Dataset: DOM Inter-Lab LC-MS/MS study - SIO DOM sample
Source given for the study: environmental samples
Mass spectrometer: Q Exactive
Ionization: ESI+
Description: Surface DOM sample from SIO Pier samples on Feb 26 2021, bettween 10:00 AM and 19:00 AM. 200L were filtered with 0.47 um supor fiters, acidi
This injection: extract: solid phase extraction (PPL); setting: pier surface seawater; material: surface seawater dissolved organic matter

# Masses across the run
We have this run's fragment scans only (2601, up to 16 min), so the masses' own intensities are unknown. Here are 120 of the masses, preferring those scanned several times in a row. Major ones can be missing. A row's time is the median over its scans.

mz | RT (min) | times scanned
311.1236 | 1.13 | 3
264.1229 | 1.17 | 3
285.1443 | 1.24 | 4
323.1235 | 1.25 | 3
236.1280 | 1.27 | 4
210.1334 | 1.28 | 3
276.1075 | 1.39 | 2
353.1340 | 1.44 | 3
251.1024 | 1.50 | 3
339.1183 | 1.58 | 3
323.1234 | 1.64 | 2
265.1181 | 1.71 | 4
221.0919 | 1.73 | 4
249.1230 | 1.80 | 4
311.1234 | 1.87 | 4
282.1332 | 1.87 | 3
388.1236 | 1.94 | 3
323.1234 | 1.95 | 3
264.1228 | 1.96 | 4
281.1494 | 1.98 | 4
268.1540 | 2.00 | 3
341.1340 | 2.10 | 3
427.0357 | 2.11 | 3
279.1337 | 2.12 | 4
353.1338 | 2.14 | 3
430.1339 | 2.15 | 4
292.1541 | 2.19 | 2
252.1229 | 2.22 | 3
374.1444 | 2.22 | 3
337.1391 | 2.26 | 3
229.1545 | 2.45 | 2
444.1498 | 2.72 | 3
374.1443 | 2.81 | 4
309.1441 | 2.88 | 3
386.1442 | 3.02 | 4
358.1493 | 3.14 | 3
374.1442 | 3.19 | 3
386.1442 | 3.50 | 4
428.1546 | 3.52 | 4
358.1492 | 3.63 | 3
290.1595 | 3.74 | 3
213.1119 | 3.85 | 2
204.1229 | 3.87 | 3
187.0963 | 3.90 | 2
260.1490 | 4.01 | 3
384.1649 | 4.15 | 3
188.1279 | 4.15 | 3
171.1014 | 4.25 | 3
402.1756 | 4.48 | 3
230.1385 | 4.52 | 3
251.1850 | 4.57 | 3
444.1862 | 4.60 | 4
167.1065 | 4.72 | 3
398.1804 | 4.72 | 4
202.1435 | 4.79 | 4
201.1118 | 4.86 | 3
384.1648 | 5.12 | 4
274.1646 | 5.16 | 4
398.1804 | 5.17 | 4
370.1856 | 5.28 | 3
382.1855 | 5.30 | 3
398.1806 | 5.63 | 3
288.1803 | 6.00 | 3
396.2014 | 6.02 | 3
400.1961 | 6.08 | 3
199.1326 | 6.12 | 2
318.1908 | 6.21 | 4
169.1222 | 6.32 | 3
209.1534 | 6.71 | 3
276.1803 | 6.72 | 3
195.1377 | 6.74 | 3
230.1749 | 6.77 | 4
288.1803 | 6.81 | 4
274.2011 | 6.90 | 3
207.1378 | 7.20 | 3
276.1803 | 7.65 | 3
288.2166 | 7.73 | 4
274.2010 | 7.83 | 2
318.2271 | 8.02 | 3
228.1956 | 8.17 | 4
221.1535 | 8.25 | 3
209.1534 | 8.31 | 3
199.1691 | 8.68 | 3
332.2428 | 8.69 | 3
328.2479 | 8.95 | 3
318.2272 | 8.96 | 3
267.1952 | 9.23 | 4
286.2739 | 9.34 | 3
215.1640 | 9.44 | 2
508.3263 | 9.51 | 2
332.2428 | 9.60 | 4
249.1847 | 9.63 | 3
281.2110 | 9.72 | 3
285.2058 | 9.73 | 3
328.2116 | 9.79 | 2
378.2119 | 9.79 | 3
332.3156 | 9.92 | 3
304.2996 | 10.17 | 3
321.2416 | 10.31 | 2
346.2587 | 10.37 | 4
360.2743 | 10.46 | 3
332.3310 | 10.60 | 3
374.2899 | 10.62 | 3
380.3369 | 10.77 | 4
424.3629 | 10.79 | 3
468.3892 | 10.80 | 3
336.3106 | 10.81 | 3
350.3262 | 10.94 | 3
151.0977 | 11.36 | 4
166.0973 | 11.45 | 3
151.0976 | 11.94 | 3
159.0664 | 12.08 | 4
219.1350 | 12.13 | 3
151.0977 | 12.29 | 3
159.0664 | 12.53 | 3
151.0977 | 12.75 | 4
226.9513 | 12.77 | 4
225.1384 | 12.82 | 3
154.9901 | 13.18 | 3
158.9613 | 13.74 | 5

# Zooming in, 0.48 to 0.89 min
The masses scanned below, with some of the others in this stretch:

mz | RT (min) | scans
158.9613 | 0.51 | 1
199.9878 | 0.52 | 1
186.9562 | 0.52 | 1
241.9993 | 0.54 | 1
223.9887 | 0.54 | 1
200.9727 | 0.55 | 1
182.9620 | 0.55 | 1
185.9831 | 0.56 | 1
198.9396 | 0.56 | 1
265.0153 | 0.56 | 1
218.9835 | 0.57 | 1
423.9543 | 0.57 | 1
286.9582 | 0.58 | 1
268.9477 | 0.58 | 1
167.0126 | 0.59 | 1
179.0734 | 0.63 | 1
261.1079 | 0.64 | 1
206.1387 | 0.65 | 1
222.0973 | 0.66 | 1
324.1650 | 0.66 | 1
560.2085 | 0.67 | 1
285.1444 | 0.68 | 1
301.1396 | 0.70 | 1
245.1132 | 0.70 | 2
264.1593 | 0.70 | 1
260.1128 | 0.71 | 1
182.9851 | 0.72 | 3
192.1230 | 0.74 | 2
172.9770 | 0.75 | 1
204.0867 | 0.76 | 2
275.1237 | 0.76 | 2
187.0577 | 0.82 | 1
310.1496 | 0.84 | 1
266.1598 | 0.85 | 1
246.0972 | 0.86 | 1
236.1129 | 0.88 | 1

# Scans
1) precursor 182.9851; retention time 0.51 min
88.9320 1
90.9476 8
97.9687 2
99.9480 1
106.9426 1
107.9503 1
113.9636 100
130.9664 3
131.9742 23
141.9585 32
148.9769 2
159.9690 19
Reads as inorganic or metal-containing ion. Confidence 0.80.

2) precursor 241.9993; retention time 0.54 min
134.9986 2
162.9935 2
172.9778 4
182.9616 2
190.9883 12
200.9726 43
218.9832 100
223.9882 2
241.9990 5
Reads as inorganic or metal-containing ion. Confidence 0.80.

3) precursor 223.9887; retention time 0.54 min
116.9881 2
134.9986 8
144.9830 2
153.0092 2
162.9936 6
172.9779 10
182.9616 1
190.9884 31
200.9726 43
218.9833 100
Reads as metal adduct ion. Confidence 0.58.

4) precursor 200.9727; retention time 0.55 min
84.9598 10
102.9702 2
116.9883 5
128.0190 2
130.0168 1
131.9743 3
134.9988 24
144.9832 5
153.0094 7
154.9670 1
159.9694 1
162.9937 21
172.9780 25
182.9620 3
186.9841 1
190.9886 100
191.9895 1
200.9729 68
Likely calcium adduct ion: CaC8H3NO3+. Confidence 0.93.

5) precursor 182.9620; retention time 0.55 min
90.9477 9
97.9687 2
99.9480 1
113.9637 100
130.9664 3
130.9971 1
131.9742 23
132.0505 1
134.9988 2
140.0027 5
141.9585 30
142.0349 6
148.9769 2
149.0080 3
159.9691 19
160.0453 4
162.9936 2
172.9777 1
Reads as inorganic or metal-containing ion. Confidence 0.80.

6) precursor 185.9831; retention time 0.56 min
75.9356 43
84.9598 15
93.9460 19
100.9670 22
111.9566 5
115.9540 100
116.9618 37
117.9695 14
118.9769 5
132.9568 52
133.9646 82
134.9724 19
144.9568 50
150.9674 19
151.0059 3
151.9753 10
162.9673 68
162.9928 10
Reads as inorganic or metal-containing ion. Confidence 0.80.

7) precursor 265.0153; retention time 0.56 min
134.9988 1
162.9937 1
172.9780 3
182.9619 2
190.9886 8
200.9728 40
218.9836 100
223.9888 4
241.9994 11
Reads as metal adduct ion. Confidence 0.66.

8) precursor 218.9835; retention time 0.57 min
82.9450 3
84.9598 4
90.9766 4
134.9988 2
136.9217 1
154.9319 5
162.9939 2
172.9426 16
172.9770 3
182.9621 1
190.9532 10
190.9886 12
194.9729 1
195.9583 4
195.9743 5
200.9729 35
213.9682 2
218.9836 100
Reads as inorganic or metal-containing ion. Confidence 0.80.

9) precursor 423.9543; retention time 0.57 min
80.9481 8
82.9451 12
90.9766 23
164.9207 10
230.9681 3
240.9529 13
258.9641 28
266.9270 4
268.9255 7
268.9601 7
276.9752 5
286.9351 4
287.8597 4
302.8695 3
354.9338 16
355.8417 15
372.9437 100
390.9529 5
Reads as inorganic or metal-containing ion. Confidence 0.80.

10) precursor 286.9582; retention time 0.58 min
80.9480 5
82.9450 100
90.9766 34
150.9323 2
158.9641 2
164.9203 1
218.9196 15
Reads as inorganic or metal-containing ion. Confidence 0.80.

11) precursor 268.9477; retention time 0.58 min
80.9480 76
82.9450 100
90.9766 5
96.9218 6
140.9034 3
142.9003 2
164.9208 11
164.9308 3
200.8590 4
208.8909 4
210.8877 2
Reads as inorganic or metal-containing ion. Confidence 0.80.

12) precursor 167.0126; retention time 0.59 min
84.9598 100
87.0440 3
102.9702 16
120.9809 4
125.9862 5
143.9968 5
Reads as inorganic or metal-containing ion. Confidence 0.80.

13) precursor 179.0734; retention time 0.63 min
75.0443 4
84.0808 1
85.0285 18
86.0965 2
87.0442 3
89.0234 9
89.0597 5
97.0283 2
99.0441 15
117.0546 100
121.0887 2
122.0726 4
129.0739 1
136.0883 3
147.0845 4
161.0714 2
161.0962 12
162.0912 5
Likely formula C7H15O3S ([M]+, ion C7H15O3S+). Confidence 0.89.
Structure candidates for C7H15O3S [M]+, most likely first: (4-carboxy-3-hydroxybutyl)-dimethylsulfanium, C[S+](C)CCC(O)CC(=O)O, p=10%; COC(=O)C(O)CC[S+](C)C (in silico), p=7%; COC(=O)CC(O)C[S+](C)C (in silico), p=4%; none of these, p=79%
Peaks: 85.0285: C4H5O2+; 89.0234: C3H5O3+ (loss of C4H10S); 89.0597: C4H9O2+ (loss of C3H6OS); 99.0441: C5H7O2+; 117.0546: C5H9O3+ (loss of C2H6S)

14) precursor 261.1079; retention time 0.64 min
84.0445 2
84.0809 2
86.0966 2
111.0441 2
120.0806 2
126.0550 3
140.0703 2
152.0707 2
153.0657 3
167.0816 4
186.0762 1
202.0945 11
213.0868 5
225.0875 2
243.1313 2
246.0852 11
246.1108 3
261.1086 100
Likely formula C10H16N2O6 ([M+H]+, ion C10H17N2O6+). Confidence 0.92.
Structure candidates for C10H16N2O6 [M+H]+, most likely first: COC1=C(N)CC(O)(CO)CC1=NC(O)C(=O)O (in silico), p=7%; COC1=C(N)CC(O)(CO)C(O)C1=NCC(=O)O (in silico), p=5%; COC1=C(N)C(O)C(O)(CO)CC1=NCC(=O)O (in silico), p=4%; none of these, p=84%
Peaks: 84.0445: C4H6NO+ (loss of C6H11NO5); 84.0809: C5H10N+ (loss of C5H7NO6); 86.0966: C5H12N+ (loss of C5H5NO6); 111.0441: C6H7O2+ (loss of C4H10N2O4); 120.0806: C8H10N+ (loss of C2H7NO6); 126.0550: C6H8NO2+ (loss of C4H9NO4); 140.0703: C7H10NO2+ (loss of C3H7NO4); 152.0707: C8H10NO2+ (loss of C2H7NO4); 153.0657: C7H9N2O2+ (loss of C3H8O4); 167.0816: C8H11N2O2+ (loss of C2H6O4); 186.0762: C8H12NO4+ (loss of C2H5NO2); 213.0868: C9H13N2O4+ (loss of CH4O2); 225.0875: C10H13N2O4+ (loss of 2 H2O); 246.0852: C9H14N2O6+•; 261.1086: C10H17N2O6+ (precursor)

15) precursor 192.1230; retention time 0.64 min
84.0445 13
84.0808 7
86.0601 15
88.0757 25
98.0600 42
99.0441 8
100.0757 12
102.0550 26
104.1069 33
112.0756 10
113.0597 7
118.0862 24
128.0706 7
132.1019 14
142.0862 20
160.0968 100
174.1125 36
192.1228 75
Likely formula C8H17NO4 ([M+H]+, ion C8H18NO4+). Confidence 0.91.
Peaks: 84.0445: C4H6NO+; 84.0808: C5H10N+ (loss of C3H8O4); 86.0601: C4H8NO+ (loss of C4H10O3); 88.0757: C4H10NO+ (loss of C4H8O3); 98.0600: C5H8NO+; 99.0441: C5H7O2+; 100.0757: C5H10NO+ (loss of C3H8O3); 102.0550: C4H8NO2+ (loss of C4H10O2); 104.1069: C5H14NO+ (loss of C3H4O3); 112.0756: C6H10NO+; 113.0597: C6H9O2+; 118.0862: C5H12NO2+ (loss of C3H6O2); 128.0706: C6H10NO2+; 132.1019: C6H14NO2+ (loss of C2H4O2); 142.0862: C7H12NO2+; 160.0968: C7H14NO3+ (loss of CH4O); 174.1125: C8H16NO3+ (loss of H2O); 192.1228: C8H18NO4+ (precursor)

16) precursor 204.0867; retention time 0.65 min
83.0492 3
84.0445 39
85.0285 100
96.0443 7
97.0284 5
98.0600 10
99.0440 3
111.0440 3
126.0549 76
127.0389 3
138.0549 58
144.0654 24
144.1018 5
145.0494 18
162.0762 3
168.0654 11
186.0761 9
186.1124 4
The ion is C8H14NO5+. Confidence 1.00.
Peaks: 84.0445: C4H6NO+ (loss of C4H8O4); 85.0285: C4H5O2+ (loss of C4H9NO3); 96.0443: C5H6NO+ (loss of C3H8O4); 97.0284: C5H5O2+ (loss of C3H9NO3); 98.0600: C5H8NO+ (loss of C3H6O4); 126.0549: C6H8NO2+ (loss of C2H6O3); 138.0549: C7H8NO2+; 144.0654: C6H10NO3+ (loss of C2H4O2); 145.0494: C6H9O4+ (loss of C2H5NO); 168.0654: C8H10NO3+ (loss of 2 H2O); 186.0761: C8H12NO4+ (loss of H2O)

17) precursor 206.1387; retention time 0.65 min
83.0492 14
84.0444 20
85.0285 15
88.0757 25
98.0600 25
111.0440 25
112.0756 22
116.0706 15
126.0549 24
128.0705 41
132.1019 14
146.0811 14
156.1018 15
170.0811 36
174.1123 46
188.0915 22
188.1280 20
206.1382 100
The ion is C9H20NO4+. Confidence 1.00.
Peaks: 83.0492: C5H7O+; 84.0444: C4H6NO+; 85.0285: C4H5O2+; 88.0757: C4H10NO+ (loss of C5H10O3); 98.0600: C5H8NO+; 111.0440: C6H7O2+; 112.0756: C6H10NO+; 116.0706: C5H10NO2+ (loss of C4H10O2); 126.0549: C6H8NO2+; 128.0705: C6H10NO2+; 132.1019: C6H14NO2+ (loss of C3H6O2); 146.0811: C6H12NO3+ (loss of C3H8O); 156.1018: C8H14NO2+; 174.1123: C8H16NO3+ (loss of CH4O); 188.1280: C9H18NO3+ (loss of H2O); 206.1382: C9H20NO4+ (precursor)

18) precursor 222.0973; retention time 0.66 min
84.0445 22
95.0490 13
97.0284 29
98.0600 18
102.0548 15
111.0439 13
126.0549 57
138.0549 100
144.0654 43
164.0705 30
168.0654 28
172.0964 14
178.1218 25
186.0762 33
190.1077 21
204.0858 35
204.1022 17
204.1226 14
Likely formula C8H15NO6 ([M+H]+, ion C8H16NO6+). Confidence 0.98.
Peaks: 84.0445: C4H6NO+ (loss of C4H10O5); 95.0490: C6H7O+; 97.0284: C5H5O2+; 98.0600: C5H8NO+ (loss of C3H8O5); 102.0548: C4H8NO2+ (loss of C4H8O4); 111.0439: C6H7O2+; 126.0549: C6H8NO2+; 138.0549: C7H8NO2+; 144.0654: C6H10NO3+ (loss of C2H6O3); 168.0654: C8H10NO3+ (loss of 3 H2O); 186.0762: C8H12NO4+ (loss of 2 H2O); 204.0858: C8H14NO5+ (loss of H2O)

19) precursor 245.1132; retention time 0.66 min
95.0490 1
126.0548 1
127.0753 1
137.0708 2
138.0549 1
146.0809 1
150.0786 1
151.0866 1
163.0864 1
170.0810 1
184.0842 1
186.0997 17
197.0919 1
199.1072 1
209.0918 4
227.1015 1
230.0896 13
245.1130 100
Likely Palythine, COC1=C(NCC(=O)O)CC(O)(CO)CC1=N (C10H16N2O5, [M+H]+). Confidence 0.79. Likely class: Carboxylic acids and derivatives.
Structure candidates for C10H16N2O5 [M+H]+, most likely first: Palythine, COC1=C(NCC(=O)O)CC(O)(CO)CC1=N, p=79%; none of these, p=21%
Peaks: 95.0490: C6H7O+ (loss of C4H10N2O4); 137.0708: C7H9N2O+ (loss of C3H8O4); 146.0809: C6H12NO3+ (loss of C4H5NO2); 151.0866: C8H11N2O+ (loss of C2H6O4); 170.0810: C8H12NO3+ (*C1=C(OC)C(=N)CC(O)(CO)C1); 197.0919: C9H13N2O3+ (loss of CH4O2); 199.1072: C9H15N2O3+ (loss of CH2O2); 209.0918: C10H13N2O3+ (loss of 2 H2O); 230.0896: C9H14N2O5+•; 245.1130: C10H17N2O5+ (precursor)

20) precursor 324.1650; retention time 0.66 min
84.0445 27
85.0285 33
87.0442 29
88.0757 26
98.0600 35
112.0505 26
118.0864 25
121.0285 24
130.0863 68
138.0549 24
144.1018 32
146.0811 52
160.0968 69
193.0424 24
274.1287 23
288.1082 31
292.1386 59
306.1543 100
The ion is C13H26NO8+. Confidence 0.98. Likely class: Organooxygen compounds.
Peaks: 84.0445: C4H6NO+; 85.0285: C4H5O2+; 87.0442: C4H7O2+; 88.0757: C4H10NO+; 98.0600: C5H8NO+; 118.0864: C5H12NO2+; 121.0285: C7H5O2+; 130.0863: C6H12NO2+ (loss of C7H14O6); 138.0549: C7H8NO2+; 144.1018: C7H14NO2+ (loss of C6H12O6); 146.0811: C6H12NO3+ (loss of C7H14O5); 160.0968: C7H14NO3+ (loss of C6H12O5); 274.1287: C12H20NO6+; 292.1386: C12H22NO7+ (loss of CH4O); 306.1543: C13H24NO7+ (loss of H2O)

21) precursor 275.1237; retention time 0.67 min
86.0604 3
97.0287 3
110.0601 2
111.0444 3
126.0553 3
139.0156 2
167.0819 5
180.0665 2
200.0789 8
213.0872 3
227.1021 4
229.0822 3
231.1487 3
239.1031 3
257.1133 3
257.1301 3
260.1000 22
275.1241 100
Best ion formula, uncertain: C11H19N2O6+. Confidence 0.82.
Peaks: 86.0604: C4H8NO+ (loss of C7H11NO5); 97.0287: C5H5O2+ (loss of C6H14N2O4); 110.0601: C6H8NO+ (loss of C5H11NO5); 111.0444: C6H7O2+ (loss of C5H12N2O4); 126.0553: C6H8NO2+ (loss of C5H11NO4); 167.0819: C8H11N2O2+ (loss of C3H8O4); 200.0789: C8H12N2O4+•; 213.0872: C9H13N2O4+ (loss of C2H6O2); 227.1021: C10H15N2O4+ (loss of CH4O2); 229.0822: C9H13N2O5+ (loss of C2H6O); 239.1031: C11H15N2O4+ (loss of 2 H2O); 257.1133: C11H17N2O5+ (loss of H2O); 260.1000: C10H16N2O6+•; 275.1241: C11H19N2O6+ (precursor)

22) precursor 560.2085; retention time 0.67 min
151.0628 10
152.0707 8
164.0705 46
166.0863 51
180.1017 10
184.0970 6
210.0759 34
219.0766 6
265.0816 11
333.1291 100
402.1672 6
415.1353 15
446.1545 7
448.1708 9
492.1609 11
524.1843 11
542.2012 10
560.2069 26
Small ions: 166.0863 C9H12NO2+, 152.0707 C8H10NO2+. Candidate ion formulas, none certain: C23H34N3O13+, score 0.48. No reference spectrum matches.

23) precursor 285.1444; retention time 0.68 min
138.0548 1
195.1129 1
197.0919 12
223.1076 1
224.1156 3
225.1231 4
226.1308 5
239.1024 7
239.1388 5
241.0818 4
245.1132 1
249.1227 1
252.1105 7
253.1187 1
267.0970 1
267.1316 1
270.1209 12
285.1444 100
Likely Palythene, CC=CNC1=C(OC)C(=NCC(=O)O)CC(O)(CO)C1 (C13H20N2O5, [M+H]+). Confidence 0.76.
Structure candidates for C13H20N2O5 [M+H]+, most likely first: Palythene, CC=CNC1=C(OC)C(=NCC(=O)O)CC(O)(CO)C1, p=76%; none of these, p=24%
Peaks: 138.0548: C7H8NO2+ (loss of C6H13NO3); 195.1129: C10H15N2O2+ (loss of C3H6O3); 197.0919: C9H13N2O3+ (loss of C4H8O2); 223.1076: C11H15N2O3+ (loss of C2H6O2); 224.1156: C11H16N2O3+•; 225.1231: C11H17N2O3+ (*N=C1CC(O)(CO)CC(NC=CC)=C1OC); 226.1308: C11H18N2O3+•; 239.1024: C11H15N2O4+ (loss of C2H6O); 239.1388: C12H19N2O3+ (loss of CH2O2); 241.0818: C10H13N2O5+ (loss of C3H8); 245.1132: C10H17N2O5+ (loss of C3H4); 249.1227: C13H17N2O3+ (loss of 2 H2O); 252.1105: C12H16N2O4+•; 253.1187: C12H17N2O4+ (loss of CH4O); 270.1209: C12H18N2O5+•; 285.1444: C13H21N2O5+ (precursor)

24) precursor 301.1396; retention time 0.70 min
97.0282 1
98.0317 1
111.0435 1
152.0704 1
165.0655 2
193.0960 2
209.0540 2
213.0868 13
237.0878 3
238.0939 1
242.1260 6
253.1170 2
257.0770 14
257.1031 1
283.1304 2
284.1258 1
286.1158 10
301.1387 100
Likely formula C13H20N2O6 ([M+H]+, ion C13H21N2O6+). Confidence 0.93. Likely class: Carboxylic acids and derivatives.
Peaks: 97.0282: C5H5O2+; 111.0435: C6H7O2+ (loss of C7H14N2O4); 152.0704: C8H10NO2+ (loss of C5H11NO4); 165.0655: C8H9N2O2+ (loss of C5H12O4); 213.0868: C9H13N2O4+ (loss of C4H8O2); 237.0878: C11H13N2O4+; 242.1260: C11H18N2O4+•; 257.0770: C10H13N2O6+ (loss of C3H8); 286.1158: C12H18N2O6+•; 301.1387: C13H21N2O6+ (precursor)

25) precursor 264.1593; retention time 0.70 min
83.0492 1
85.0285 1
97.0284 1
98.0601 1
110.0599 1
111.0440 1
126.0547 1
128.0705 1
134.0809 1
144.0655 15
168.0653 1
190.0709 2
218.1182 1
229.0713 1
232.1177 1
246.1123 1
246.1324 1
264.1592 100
Best ion formula, uncertain: C15H22NO3+. Confidence 0.76.
Peaks: 83.0492: C5H7O+ (loss of C10H15NO2); 85.0285: C4H5O2+ (loss of C11H17NO); 97.0284: C5H5O2+ (loss of C10H17NO); 98.0601: C5H8NO+ (loss of C10H14O2); 110.0599: C6H8NO+ (loss of C9H14O2); 111.0440: C6H7O2+ (loss of C9H15NO); 126.0547: C6H8NO2+ (loss of C9H14O); 128.0705: C6H10NO2+ (loss of C9H12O); 134.0809: C5H12NO3+ (loss of C10H10); 144.0655: C6H10NO3+ (loss of C9H12); 168.0653: C8H10NO3+ (loss of C7H12); 218.1182: C13H16NO2+ (loss of C2H6O); 264.1592: C15H22NO3+ (precursor)

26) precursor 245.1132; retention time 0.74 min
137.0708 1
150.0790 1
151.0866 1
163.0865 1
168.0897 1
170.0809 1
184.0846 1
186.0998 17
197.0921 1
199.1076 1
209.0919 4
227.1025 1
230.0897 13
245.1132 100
Likely Palythine, COC1=C(NCC(=O)O)CC(O)(CO)CC1=N (C10H16N2O5, [M+H]+). Confidence 0.79.
Structure candidates for C10H16N2O5 [M+H]+, most likely first: Palythine, COC1=C(NCC(=O)O)CC(O)(CO)CC1=N, p=79%; none of these, p=21%
Peaks: 137.0708: C7H9N2O+ (loss of C3H8O4); 151.0866: C8H11N2O+ (loss of C2H6O4); 197.0921: C9H13N2O3+ (loss of CH4O2); 199.1076: C9H15N2O3+ (loss of CH2O2); 209.0919: C10H13N2O3+ (loss of 2 H2O); 227.1025: C10H15N2O4+ (loss of H2O); 230.0897: C9H14N2O5+•; 245.1132: C10H17N2O5+ (precursor)

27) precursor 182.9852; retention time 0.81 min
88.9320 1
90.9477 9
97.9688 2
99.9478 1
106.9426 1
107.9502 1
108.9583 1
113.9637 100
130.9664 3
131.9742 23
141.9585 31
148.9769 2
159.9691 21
Reads as inorganic or metal-containing ion. Confidence 0.80.

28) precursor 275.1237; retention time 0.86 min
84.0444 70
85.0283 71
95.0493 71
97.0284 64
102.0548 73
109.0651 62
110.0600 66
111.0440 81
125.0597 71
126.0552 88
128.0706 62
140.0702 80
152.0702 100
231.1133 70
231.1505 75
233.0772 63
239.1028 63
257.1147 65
Best ion formula, uncertain: C11H19N2O6+. Confidence 0.81.
Peaks: 84.0444: C4H6NO+ (loss of C7H13NO5); 85.0283: C4H5O2+ (loss of C7H14N2O4); 95.0493: C6H7O+ (loss of C5H12N2O5); 97.0284: C5H5O2+ (loss of C6H14N2O4); 102.0548: C4H8NO2+ (loss of C7H11NO4); 109.0651: C7H9O+ (loss of C4H10N2O5); 110.0600: C6H8NO+ (loss of C5H11NO5); 111.0440: C6H7O2+ (loss of C5H12N2O4); 125.0597: C7H9O2+ (loss of C4H10N2O4); 126.0552: C6H8NO2+ (loss of C5H11NO4); 128.0706: C6H10NO2+ (loss of C5H9NO4); 140.0702: C7H10NO2+ (loss of C4H9NO4); 152.0702: C8H10NO2+ (loss of C3H9NO4); 233.0772: C8H13N2O6+ (loss of C3H6); 239.1028: C11H15N2O4+ (loss of 2 H2O)

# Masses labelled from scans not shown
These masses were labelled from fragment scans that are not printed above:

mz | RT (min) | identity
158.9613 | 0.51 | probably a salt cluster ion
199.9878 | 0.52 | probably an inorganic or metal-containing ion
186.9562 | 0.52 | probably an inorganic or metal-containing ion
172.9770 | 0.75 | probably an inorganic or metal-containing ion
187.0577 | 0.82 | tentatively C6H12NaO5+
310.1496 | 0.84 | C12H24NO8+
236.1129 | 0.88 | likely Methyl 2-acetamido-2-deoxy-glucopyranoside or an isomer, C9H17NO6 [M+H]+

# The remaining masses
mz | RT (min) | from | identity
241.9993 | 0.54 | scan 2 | probably an inorganic or metal-containing ion
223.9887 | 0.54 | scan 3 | probably a metal adduct ion
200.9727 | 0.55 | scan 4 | probably a calcium adduct ion
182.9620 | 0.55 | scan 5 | probably an inorganic or metal-containing ion
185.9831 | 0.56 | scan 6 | probably an inorganic or metal-containing ion
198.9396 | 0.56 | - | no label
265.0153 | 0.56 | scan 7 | probably a metal adduct ion
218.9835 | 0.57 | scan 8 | probably an inorganic or metal-containing ion
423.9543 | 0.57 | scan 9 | probably an inorganic or metal-containing ion
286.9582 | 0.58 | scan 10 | probably an inorganic or metal-containing ion
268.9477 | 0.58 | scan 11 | probably an inorganic or metal-containing ion
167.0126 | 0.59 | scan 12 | probably an inorganic or metal-containing ion
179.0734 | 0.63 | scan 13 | probably C7H15O3S [M]+
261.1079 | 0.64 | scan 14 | probably C10H16N2O6 [M+H]+
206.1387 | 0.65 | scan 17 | C9H20NO4+
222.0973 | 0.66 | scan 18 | probably C8H15NO6 [M+H]+
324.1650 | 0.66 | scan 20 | C13H26NO8+
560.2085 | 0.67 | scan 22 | no label
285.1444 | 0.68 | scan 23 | likely Palythene, C13H20N2O5 [M+H]+
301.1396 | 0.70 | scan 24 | probably C13H20N2O6 [M+H]+
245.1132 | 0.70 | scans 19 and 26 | likely Palythine, C10H16N2O5 [M+H]+
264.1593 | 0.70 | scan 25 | tentatively C15H22NO3+
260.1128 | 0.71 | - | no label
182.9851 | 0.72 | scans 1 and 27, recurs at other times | probably an inorganic or metal-containing ion (perhaps background, or a peak's tail)
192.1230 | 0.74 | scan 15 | probably C8H17NO4 [M+H]+
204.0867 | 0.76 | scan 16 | C8H14NO5+
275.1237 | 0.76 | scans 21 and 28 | tentatively C11H19N2O6+
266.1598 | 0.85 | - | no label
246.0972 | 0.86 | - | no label